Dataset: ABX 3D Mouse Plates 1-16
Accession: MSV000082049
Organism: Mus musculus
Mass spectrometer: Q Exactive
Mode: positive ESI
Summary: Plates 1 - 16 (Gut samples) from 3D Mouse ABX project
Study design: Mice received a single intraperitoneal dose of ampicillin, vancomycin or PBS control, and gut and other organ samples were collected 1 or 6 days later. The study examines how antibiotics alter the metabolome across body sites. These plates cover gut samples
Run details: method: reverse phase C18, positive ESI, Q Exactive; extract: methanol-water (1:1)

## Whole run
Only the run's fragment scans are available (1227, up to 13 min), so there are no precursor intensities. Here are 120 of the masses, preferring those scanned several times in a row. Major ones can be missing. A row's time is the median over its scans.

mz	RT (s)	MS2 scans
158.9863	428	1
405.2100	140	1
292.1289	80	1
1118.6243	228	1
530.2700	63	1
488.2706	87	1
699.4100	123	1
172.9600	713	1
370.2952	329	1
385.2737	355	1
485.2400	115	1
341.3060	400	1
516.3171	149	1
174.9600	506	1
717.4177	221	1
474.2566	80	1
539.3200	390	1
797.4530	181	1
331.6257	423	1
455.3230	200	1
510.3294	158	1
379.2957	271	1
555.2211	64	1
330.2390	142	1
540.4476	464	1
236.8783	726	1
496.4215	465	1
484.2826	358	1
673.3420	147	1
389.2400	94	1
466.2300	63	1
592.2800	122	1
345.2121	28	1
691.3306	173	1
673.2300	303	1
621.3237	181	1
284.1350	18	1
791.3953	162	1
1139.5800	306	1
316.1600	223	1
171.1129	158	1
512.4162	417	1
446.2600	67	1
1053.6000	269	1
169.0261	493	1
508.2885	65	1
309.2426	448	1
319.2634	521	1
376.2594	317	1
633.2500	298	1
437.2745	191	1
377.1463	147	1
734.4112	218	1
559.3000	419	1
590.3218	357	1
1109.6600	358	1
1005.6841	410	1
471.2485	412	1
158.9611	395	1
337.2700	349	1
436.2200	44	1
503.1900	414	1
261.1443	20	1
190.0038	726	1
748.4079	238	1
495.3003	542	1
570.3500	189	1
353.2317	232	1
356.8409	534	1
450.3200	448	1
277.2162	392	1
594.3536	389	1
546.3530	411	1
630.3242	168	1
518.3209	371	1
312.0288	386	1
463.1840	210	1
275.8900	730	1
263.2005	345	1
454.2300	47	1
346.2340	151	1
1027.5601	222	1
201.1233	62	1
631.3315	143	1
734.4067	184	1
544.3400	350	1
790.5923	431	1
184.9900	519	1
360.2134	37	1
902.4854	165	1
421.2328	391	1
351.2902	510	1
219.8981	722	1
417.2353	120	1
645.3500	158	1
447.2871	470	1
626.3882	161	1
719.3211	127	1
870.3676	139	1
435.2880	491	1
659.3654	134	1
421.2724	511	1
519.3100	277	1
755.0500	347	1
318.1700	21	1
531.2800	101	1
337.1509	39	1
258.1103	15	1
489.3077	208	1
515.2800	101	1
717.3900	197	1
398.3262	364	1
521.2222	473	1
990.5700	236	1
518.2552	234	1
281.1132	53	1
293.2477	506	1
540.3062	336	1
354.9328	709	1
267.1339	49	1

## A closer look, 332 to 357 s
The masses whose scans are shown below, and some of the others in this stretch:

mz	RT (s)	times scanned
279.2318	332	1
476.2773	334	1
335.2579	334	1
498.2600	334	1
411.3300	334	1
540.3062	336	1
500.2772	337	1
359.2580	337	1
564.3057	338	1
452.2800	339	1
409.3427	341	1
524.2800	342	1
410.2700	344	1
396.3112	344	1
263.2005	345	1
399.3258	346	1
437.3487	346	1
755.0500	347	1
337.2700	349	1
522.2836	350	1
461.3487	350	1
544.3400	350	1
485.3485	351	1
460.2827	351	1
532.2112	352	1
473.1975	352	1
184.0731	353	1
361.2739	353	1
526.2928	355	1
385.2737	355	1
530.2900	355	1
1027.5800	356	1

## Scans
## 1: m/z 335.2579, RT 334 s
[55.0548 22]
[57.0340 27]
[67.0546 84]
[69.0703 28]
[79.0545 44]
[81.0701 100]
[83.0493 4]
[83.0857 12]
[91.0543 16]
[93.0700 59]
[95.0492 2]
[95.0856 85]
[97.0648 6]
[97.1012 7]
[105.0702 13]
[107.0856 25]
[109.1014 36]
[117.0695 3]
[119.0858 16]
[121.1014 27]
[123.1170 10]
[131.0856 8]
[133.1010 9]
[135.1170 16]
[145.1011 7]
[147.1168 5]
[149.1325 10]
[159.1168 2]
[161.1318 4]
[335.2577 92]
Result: Ion formula C21H35O3+; adduct and structure open. Possibly formed in the source.
Annotated peaks: m/z 335.2577 C21H35O3+ precursor; m/z 149.1325 C11H17+; m/z 147.1168 C11H15+; m/z 145.1011 C11H13+; m/z 135.1170 C10H15+; m/z 133.1010 C10H13+; m/z 131.0856 C10H11+; m/z 123.1170 C9H15+; m/z 121.1014 C9H13+; m/z 119.0858 C9H11+; m/z 109.1014 C8H13+; m/z 107.0856 C8H11+; m/z 105.0702 C8H9+; m/z 97.1012 C7H13+; m/z 97.0648 C6H9O+; m/z 95.0856 C7H11+; m/z 93.0700 C7H9+; m/z 91.0543 C7H7+; m/z 83.0857 C6H11+; m/z 83.0493 C5H7O+; m/z 81.0701 C6H9+; m/z 79.0545 C6H7+; m/z 69.0703 C5H9+; m/z 67.0546 C5H7+; m/z 57.0340 C3H5O+; m/z 55.0548 C4H7+

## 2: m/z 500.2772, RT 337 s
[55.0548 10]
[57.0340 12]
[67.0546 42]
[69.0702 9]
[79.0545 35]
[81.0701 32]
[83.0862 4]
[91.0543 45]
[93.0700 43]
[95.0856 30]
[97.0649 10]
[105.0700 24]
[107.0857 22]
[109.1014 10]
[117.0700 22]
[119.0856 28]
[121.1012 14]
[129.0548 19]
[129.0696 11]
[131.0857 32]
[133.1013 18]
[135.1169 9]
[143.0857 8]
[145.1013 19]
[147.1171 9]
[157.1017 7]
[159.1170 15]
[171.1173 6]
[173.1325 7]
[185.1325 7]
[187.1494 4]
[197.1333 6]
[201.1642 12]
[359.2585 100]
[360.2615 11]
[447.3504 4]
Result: Lipid: LPE 20:5 (C25H42NO7P, [M+H]+). Double-bond position and branching are not determined.
Annotated peaks: m/z 359.2585 C23H35O3+; m/z 201.1642 C15H21+; m/z 197.1333 C15H17+; m/z 187.1494 C14H19+; m/z 185.1325 C14H17+; m/z 173.1325 C13H17+; m/z 171.1173 C13H15+; m/z 159.1170 C12H15+; m/z 157.1017 C12H13+; m/z 147.1171 C11H15+; m/z 145.1013 C11H13+; m/z 143.0857 C11H11+; m/z 135.1169 C10H15+; m/z 133.1013 C10H13+; m/z 131.0857 C10H11+; m/z 129.0696 C10H9+; m/z 129.0548 C6H9O3+; m/z 121.1012 C9H13+; m/z 119.0856 C9H11+; m/z 117.0700 C9H9+; m/z 109.1014 C8H13+; m/z 107.0857 C8H11+; m/z 105.0700 C8H9+; m/z 97.0649 C6H9O+; m/z 95.0856 C7H11+; m/z 93.0700 C7H9+; m/z 91.0543 C7H7+; m/z 83.0862 C6H11+; m/z 81.0701 C6H9+; m/z 79.0545 C6H7+; m/z 69.0702 C5H9+; m/z 67.0546 C5H7+; m/z 57.0340 C3H5O+; m/z 55.0548 C4H7+

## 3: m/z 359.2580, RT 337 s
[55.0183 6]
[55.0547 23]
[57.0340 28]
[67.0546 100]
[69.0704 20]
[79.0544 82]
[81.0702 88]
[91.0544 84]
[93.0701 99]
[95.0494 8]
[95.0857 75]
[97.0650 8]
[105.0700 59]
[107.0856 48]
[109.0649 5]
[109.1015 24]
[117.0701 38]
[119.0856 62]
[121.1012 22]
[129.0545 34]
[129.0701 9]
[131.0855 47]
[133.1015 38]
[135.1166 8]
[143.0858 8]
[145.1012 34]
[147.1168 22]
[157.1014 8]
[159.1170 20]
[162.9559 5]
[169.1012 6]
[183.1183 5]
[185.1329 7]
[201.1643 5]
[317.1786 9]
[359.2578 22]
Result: Ion formula C23H35O3+; adduct and structure open.
Annotated peaks: m/z 359.2578 C23H35O3+ precursor; m/z 201.1643 C15H21+; m/z 185.1329 C14H17+; m/z 169.1012 C13H13+; m/z 159.1170 C12H15+; m/z 157.1014 C12H13+; m/z 147.1168 C11H15+; m/z 145.1012 C11H13+; m/z 143.0858 C11H11+; m/z 135.1166 C10H15+; m/z 133.1015 C10H13+; m/z 131.0855 C10H11+; m/z 129.0701 C10H9+; m/z 129.0545 C6H9O3+; m/z 121.1012 C9H13+; m/z 119.0856 C9H11+; m/z 117.0701 C9H9+; m/z 109.1015 C8H13+; m/z 109.0649 C7H9O+; m/z 107.0856 C8H11+; m/z 105.0700 C8H9+; m/z 97.0650 C6H9O+; m/z 95.0857 C7H11+; m/z 95.0494 C6H7O+; m/z 93.0701 C7H9+; m/z 91.0544 C7H7+; m/z 81.0702 C6H9+; m/z 79.0544 C6H7+; m/z 69.0704 C5H9+; m/z 67.0546 C5H7+; m/z 57.0340 C3H5O+; m/z 55.0547 C4H7+; m/z 55.0183 C3H3O+

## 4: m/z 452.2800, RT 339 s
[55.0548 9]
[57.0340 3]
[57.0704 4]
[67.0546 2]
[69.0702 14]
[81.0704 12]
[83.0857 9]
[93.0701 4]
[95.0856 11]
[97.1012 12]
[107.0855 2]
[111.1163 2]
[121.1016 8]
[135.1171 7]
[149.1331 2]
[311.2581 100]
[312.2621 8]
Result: LPE 16:1, C21H42NO7P, [M+H]+; lysophosphatidylethanolamine by its class-specific fragments. The chain is known only by its carbons and double bonds.
Annotated peaks: m/z 311.2581 C19H35O3+; m/z 135.1171 C10H15+; m/z 121.1016 C9H13+; m/z 97.1012 C7H13+; m/z 95.0856 C7H11+; m/z 83.0857 C6H11+; m/z 81.0704 C6H9+; m/z 69.0702 C5H9+; m/z 55.0548 C4H7+

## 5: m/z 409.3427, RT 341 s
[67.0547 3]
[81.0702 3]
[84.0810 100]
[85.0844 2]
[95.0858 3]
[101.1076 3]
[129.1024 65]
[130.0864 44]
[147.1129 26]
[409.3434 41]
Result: FA 18:2 amide of lysine, C24H44N2O3, [M+H]+ (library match).
Annotated peaks: m/z 409.3434 C24H45N2O3+ precursor; m/z 147.1129 C6H15N2O2+; m/z 130.0864 C6H12NO2+; m/z 101.1076 C5H13N2+; m/z 95.0858 C7H11+; m/z 84.0810 C5H10N+; m/z 81.0702 C6H9+; m/z 67.0547 C5H7+

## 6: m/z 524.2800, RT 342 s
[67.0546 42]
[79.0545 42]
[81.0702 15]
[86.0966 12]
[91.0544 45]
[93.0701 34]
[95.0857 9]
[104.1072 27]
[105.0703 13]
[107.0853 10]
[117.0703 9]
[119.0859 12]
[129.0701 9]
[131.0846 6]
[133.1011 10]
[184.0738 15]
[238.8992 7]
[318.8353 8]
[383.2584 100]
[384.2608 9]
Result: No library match. Tentative formulas, best first: C34H38NO4+, score 0.57. Assuming C34H38NO4+: assigned product ions: 133.1011 C10H13+, 129.0701 C10H9+, 119.0859 C9H11+, 117.0703 C9H9+, 107.0853 C8H11+, 105.0703 C8H9+, 104.1072 C5H14NO+, 95.0857 C7H11+, 93.0701 C7H9+, 91.0544 C7H7+, 86.0966 C5H12N+, 81.0702 C6H9+, 79.0545 C6H7+, 67.0546 C5H7+.

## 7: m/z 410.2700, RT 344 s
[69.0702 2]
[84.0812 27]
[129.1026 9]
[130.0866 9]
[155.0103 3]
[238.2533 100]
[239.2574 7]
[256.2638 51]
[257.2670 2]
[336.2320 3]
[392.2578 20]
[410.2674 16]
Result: The ion is best explained as C26H36NO3+.
Annotated peaks: m/z 410.2674 C26H36NO3+ precursor; m/z 392.2578 C26H34NO2+ (H2O lost); m/z 130.0866 C6H12NO2+; m/z 84.0812 C5H10N+

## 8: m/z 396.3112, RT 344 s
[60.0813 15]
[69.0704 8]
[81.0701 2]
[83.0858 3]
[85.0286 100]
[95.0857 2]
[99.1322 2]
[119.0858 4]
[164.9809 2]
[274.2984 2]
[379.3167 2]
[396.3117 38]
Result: Ion formula C23H42NO4+; adduct and structure open. Class: Fatty Acyls.
Annotated peaks: m/z 396.3117 C23H42NO4+ precursor; m/z 85.0286 C4H5O2+; m/z 69.0704 C5H9+; m/z 60.0813 C3H10N+

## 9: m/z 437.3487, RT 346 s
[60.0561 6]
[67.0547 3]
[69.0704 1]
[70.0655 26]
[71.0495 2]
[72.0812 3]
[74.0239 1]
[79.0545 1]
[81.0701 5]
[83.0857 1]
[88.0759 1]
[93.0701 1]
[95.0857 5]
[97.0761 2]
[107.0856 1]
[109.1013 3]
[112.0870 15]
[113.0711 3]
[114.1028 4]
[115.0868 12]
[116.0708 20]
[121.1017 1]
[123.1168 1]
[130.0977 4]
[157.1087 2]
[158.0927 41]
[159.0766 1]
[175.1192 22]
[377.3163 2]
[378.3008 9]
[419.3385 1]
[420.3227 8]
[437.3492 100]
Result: Likely formula C24H44N4O3 ([M+H]+, ion C24H45N4O3+).
Annotated peaks: m/z 437.3492 C24H45N4O3+ precursor; m/z 420.3227 C24H42N3O3+ (NH3 lost); m/z 378.3008 C23H40NO3+ (CH5N3 lost); m/z 377.3163 C23H41N2O2+ (CH4N2O lost); m/z 175.1192 C6H15N4O2+; m/z 158.0927 C6H12N3O2+; m/z 130.0977 C5H12N3O+; m/z 116.0708 C5H10NO2+; m/z 115.0868 C5H11N2O+; m/z 114.1028 C5H12N3+; m/z 113.0711 C5H9N2O+; m/z 112.0870 C5H10N3+; m/z 109.1013 C8H13+; m/z 97.0761 C5H9N2+; m/z 95.0857 C7H11+; m/z 81.0701 C6H9+; m/z 72.0812 C4H10N+; m/z 71.0495 C4H7O+; m/z 70.0655 C4H8N+; m/z 67.0547 C5H7+

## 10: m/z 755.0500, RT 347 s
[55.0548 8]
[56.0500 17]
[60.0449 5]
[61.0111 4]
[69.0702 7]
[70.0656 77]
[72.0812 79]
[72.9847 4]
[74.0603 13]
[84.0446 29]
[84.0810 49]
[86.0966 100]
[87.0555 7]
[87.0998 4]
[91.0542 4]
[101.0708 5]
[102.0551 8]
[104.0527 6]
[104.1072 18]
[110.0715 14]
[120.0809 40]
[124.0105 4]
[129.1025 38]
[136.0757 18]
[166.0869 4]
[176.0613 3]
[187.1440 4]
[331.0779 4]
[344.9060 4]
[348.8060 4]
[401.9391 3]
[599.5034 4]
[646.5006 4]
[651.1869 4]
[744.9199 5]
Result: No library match. No confident formula. By mass alone: 120.0809 C8H10N+, 110.0715 C5H8N3+, 104.1072 C5H14NO+, 102.0551 C4H8NO2+, 101.0708 C4H9N2O+, 87.0555 C3H7N2O+, 86.0966 C5H12N+, 84.0810 C5H10N+, 84.0446 C4H6NO+, 74.0603 C3H8NO+, 72.0812 C4H10N+, 70.0656 C4H8N+, 69.0702 C5H9+, 60.0449 C2H6NO+, 56.0500 C3H6N+, 55.0548 C4H7+. Possible markers: 120.0809 (phenylalanine immonium), 104.1072 (choline), 86.0966 (leucine or isoleucine immonium).

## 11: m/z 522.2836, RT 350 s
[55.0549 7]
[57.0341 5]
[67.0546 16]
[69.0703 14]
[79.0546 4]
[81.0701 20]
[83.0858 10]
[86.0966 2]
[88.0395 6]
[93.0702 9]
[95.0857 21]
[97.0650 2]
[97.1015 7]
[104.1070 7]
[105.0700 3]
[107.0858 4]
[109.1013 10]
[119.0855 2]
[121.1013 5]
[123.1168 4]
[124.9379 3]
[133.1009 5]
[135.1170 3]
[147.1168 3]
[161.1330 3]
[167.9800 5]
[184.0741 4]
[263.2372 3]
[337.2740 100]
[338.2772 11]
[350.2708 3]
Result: Ion formula C24H45NO9P+; adduct and structure open.
Annotated peaks: m/z 337.2740 C21H37O3+; m/z 184.0741 C5H15NO4P+; m/z 133.1009 C10H13+; m/z 123.1168 C9H15+; m/z 121.1013 C9H13+; m/z 109.1013 C8H13+; m/z 107.0858 C8H11+; m/z 104.1070 C5H14NO+; m/z 97.1015 C7H13+; m/z 95.0857 C7H11+; m/z 93.0702 C7H9+; m/z 88.0395 C3H6NO2+; m/z 83.0858 C6H11+; m/z 81.0701 C6H9+; m/z 79.0546 C6H7+; m/z 69.0703 C5H9+; m/z 67.0546 C5H7+; m/z 57.0341 C3H5O+; m/z 55.0549 C4H7+

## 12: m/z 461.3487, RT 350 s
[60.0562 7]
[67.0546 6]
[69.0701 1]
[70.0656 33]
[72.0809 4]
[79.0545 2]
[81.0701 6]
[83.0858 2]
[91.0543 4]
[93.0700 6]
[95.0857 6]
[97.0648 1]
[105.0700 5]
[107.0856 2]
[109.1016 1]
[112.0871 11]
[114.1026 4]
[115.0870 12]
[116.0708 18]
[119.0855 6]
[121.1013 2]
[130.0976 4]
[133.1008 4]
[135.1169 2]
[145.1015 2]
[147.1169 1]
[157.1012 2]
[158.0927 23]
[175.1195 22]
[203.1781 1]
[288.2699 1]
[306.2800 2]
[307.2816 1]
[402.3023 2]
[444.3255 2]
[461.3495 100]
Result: C26H44N4O3, seen as [M+H]+: FA 20:4 amide of arginine.
Annotated peaks: m/z 461.3495 C26H45N4O3+ precursor; m/z 175.1195 C6H15N4O2+; m/z 158.0927 C6H12N3O2+; m/z 147.1169 C11H15+; m/z 145.1015 C11H13+; m/z 135.1169 C10H15+; m/z 133.1008 C10H13+; m/z 130.0976 C5H12N3O+; m/z 121.1013 C9H13+; m/z 119.0855 C9H11+; m/z 116.0708 C5H10NO2+; m/z 115.0870 C5H11N2O+; m/z 114.1026 C5H12N3+; m/z 112.0871 C5H10N3+; m/z 109.1016 C8H13+; m/z 107.0856 C8H11+; m/z 105.0700 C8H9+; m/z 97.0648 C6H9O+; m/z 95.0857 C7H11+; m/z 93.0700 C7H9+; m/z 91.0543 C7H7+; m/z 83.0858 C6H11+; m/z 81.0701 C6H9+; m/z 79.0545 C6H7+; m/z 72.0809 C4H10N+; m/z 70.0656 C4H8N+; m/z 69.0701 C5H9+; m/z 67.0546 C5H7+

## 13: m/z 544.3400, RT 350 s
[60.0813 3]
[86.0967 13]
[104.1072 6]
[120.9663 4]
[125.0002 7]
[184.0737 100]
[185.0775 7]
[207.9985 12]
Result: LPC 20:4, C28H50NO7P, [M+H]+; lysophosphatidylcholine by its class-specific fragments.
Annotated peaks: m/z 184.0737 C5H15NO4P+; m/z 125.0002 C2H6O4P+; m/z 104.1072 C5H14NO+; m/z 86.0967 C5H12N+

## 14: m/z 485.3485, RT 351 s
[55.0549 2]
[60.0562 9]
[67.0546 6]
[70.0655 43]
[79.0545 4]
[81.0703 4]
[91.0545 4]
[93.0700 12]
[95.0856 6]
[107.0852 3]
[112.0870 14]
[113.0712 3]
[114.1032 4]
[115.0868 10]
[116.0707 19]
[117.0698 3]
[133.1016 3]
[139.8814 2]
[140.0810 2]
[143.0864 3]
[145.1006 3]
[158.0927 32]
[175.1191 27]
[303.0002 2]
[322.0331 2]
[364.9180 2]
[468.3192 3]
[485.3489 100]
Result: Level 3: C28H44N4O3 | [M+H]+ | FA 22:6 amide of arginine or isomer.
Annotated peaks: m/z 485.3489 C28H45N4O3+ precursor; m/z 175.1191 C6H15N4O2+; m/z 158.0927 C6H12N3O2+; m/z 145.1006 C11H13+; m/z 143.0864 C11H11+; m/z 133.1016 C10H13+; m/z 117.0698 C9H9+; m/z 116.0707 C5H10NO2+; m/z 115.0868 C5H11N2O+; m/z 114.1032 C5H12N3+; m/z 113.0712 C5H9N2O+; m/z 112.0870 C5H10N3+; m/z 107.0852 C8H11+; m/z 95.0856 C7H11+; m/z 93.0700 C7H9+; m/z 91.0545 C7H7+; m/z 81.0703 C6H9+; m/z 79.0545 C6H7+; m/z 70.0655 C4H8N+; m/z 67.0546 C5H7+; m/z 55.0549 C4H7+

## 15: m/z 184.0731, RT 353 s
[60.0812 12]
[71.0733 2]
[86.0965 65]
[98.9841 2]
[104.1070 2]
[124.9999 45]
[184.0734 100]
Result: Ion formula C5H15NO4P+; adduct and structure open.
Annotated peaks: m/z 184.0734 C5H15NO4P+ precursor; m/z 124.9999 C2H6O4P+ (C3H9N lost); m/z 86.0965 C5H12N+ (H3PO4 lost); m/z 60.0812 C3H10N+

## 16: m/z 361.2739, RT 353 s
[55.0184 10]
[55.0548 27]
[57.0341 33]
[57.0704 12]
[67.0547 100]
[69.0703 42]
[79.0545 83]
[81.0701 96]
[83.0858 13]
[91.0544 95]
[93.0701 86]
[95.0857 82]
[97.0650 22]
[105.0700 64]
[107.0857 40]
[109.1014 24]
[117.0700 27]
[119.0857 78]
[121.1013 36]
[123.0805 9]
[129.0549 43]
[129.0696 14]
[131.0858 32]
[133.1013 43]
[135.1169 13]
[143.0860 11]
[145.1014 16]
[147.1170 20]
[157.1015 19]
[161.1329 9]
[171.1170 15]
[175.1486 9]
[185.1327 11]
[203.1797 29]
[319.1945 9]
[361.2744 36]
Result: Ion formula C23H37O3+; adduct and structure open.
Annotated peaks: m/z 361.2744 C23H37O3+ precursor; m/z 203.1797 C15H23+; m/z 185.1327 C14H17+; m/z 175.1486 C13H19+; m/z 171.1170 C13H15+; m/z 161.1329 C12H17+; m/z 157.1015 C12H13+; m/z 147.1170 C11H15+; m/z 145.1014 C11H13+; m/z 143.0860 C11H11+; m/z 135.1169 C10H15+; m/z 133.1013 C10H13+; m/z 131.0858 C10H11+; m/z 129.0696 C10H9+; m/z 129.0549 C6H9O3+; m/z 123.0805 C8H11O+; m/z 121.1013 C9H13+; m/z 119.0857 C9H11+; m/z 117.0700 C9H9+; m/z 109.1014 C8H13+; m/z 107.0857 C8H11+; m/z 105.0700 C8H9+; m/z 97.0650 C6H9O+; m/z 95.0857 C7H11+; m/z 93.0701 C7H9+; m/z 91.0544 C7H7+; m/z 83.0858 C6H11+; m/z 81.0701 C6H9+; m/z 79.0545 C6H7+; m/z 69.0703 C5H9+; m/z 67.0547 C5H7+; m/z 57.0704 C4H9+; m/z 57.0341 C3H5O+; m/z 55.0548 C4H7+; m/z 55.0184 C3H3O+

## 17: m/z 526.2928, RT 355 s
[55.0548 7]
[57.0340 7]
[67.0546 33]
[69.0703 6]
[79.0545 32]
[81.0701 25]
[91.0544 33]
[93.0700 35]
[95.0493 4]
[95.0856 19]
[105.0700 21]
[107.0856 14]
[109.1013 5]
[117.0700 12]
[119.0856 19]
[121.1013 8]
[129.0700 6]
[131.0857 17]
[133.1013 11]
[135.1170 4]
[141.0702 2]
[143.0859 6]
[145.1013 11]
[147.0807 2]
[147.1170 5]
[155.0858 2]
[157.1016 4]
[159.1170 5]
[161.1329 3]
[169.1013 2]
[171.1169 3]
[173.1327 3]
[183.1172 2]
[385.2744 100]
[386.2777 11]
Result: Fragments are those of a lysophosphatidylethanolamine. Mass fits LPE 22:6, C27H44NO7P, as [M+H]+.
Annotated peaks: m/z 385.2744 C25H37O3+; m/z 159.1170 C12H15+; m/z 157.1016 C12H13+; m/z 147.1170 C11H15+; m/z 145.1013 C11H13+; m/z 143.0859 C11H11+; m/z 133.1013 C10H13+; m/z 131.0857 C10H11+; m/z 129.0700 C10H9+; m/z 121.1013 C9H13+; m/z 119.0856 C9H11+; m/z 117.0700 C9H9+; m/z 109.1013 C8H13+; m/z 107.0856 C8H11+; m/z 105.0700 C8H9+; m/z 95.0856 C7H11+; m/z 93.0700 C7H9+; m/z 91.0544 C7H7+; m/z 81.0701 C6H9+; m/z 79.0545 C6H7+; m/z 69.0703 C5H9+; m/z 67.0546 C5H7+; m/z 57.0340 C3H5O+; m/z 55.0548 C4H7+

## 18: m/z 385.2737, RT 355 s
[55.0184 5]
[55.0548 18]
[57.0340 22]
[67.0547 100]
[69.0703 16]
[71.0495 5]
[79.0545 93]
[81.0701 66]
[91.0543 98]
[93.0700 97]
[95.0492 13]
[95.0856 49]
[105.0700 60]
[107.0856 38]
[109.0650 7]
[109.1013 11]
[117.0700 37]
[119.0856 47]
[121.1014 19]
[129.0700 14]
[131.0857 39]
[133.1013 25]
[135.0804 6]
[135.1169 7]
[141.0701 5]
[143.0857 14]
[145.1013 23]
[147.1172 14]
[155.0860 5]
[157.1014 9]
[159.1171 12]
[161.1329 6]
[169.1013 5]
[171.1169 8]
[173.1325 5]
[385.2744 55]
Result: Ion formula C25H37O3+; adduct and structure open.
Annotated peaks: m/z 385.2744 C25H37O3+ precursor; m/z 173.1325 C13H17+; m/z 171.1169 C13H15+; m/z 169.1013 C13H13+; m/z 161.1329 C12H17+; m/z 159.1171 C12H15+; m/z 157.1014 C12H13+; m/z 155.0860 C12H11+; m/z 147.1172 C11H15+; m/z 145.1013 C11H13+; m/z 143.0857 C11H11+; m/z 141.0701 C11H9+; m/z 135.1169 C10H15+; m/z 135.0804 C9H11O+; m/z 133.1013 C10H13+; m/z 131.0857 C10H11+; m/z 129.0700 C10H9+; m/z 121.1014 C9H13+; m/z 119.0856 C9H11+; m/z 117.0700 C9H9+; m/z 109.1013 C8H13+; m/z 109.0650 C7H9O+; m/z 107.0856 C8H11+; m/z 105.0700 C8H9+; m/z 95.0856 C7H11+; m/z 95.0492 C6H7O+; m/z 93.0700 C7H9+; m/z 91.0543 C7H7+; m/z 81.0701 C6H9+; m/z 79.0545 C6H7+; m/z 71.0495 C4H7O+; m/z 69.0703 C5H9+; m/z 67.0547 C5H7+; m/z 57.0340 C3H5O+; m/z 55.0548 C4H7+; m/z 55.0184 C3H3O+

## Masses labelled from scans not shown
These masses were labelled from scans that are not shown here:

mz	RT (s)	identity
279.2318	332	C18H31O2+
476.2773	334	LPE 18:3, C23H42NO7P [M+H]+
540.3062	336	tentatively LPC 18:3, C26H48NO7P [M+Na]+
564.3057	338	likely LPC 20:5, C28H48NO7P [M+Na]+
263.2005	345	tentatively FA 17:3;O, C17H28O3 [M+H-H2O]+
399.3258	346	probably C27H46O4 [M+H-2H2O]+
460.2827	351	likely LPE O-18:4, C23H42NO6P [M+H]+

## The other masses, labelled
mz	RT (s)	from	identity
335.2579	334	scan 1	C21H35O3+
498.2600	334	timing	probably [M+Na]+ of the molecule that gives 476.2773 (LPE 18:3)
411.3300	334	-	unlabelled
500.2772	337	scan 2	LPE 20:5, C25H42NO7P [M+H]+
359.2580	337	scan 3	C23H35O3+
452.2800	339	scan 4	LPE 16:1, C21H42NO7P [M+H]+
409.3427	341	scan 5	putatively FA 18:2 amide of lysine, C24H44N2O3 [M+H]+
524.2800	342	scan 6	unlabelled
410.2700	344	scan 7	C26H36NO3+
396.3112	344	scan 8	C23H42NO4+
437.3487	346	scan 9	probably C24H44N4O3 [M+H]+
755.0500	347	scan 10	unlabelled
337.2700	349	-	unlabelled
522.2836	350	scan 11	C24H45NO9P+
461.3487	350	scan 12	putatively FA 20:4 amide of arginine, C26H44N4O3 [M+H]+
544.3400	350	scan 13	LPC 20:4, C28H50NO7P [M+H]+
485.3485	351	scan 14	tentatively FA 22:6 amide of arginine or an isomer, C28H44N4O3 [M+H]+
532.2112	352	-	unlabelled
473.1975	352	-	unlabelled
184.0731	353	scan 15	C5H15NO4P+
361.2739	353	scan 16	C23H37O3+
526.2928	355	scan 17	LPE 22:6, C27H44NO7P [M+H]+
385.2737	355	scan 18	C25H37O3+
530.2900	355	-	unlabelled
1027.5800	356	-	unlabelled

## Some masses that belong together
- At 334 s, 2 masses probably come from one molecule, LPE 18:3 (C23H42NO7P): 476.2773 [M+H]+ and 498.2600 [M+Na]+.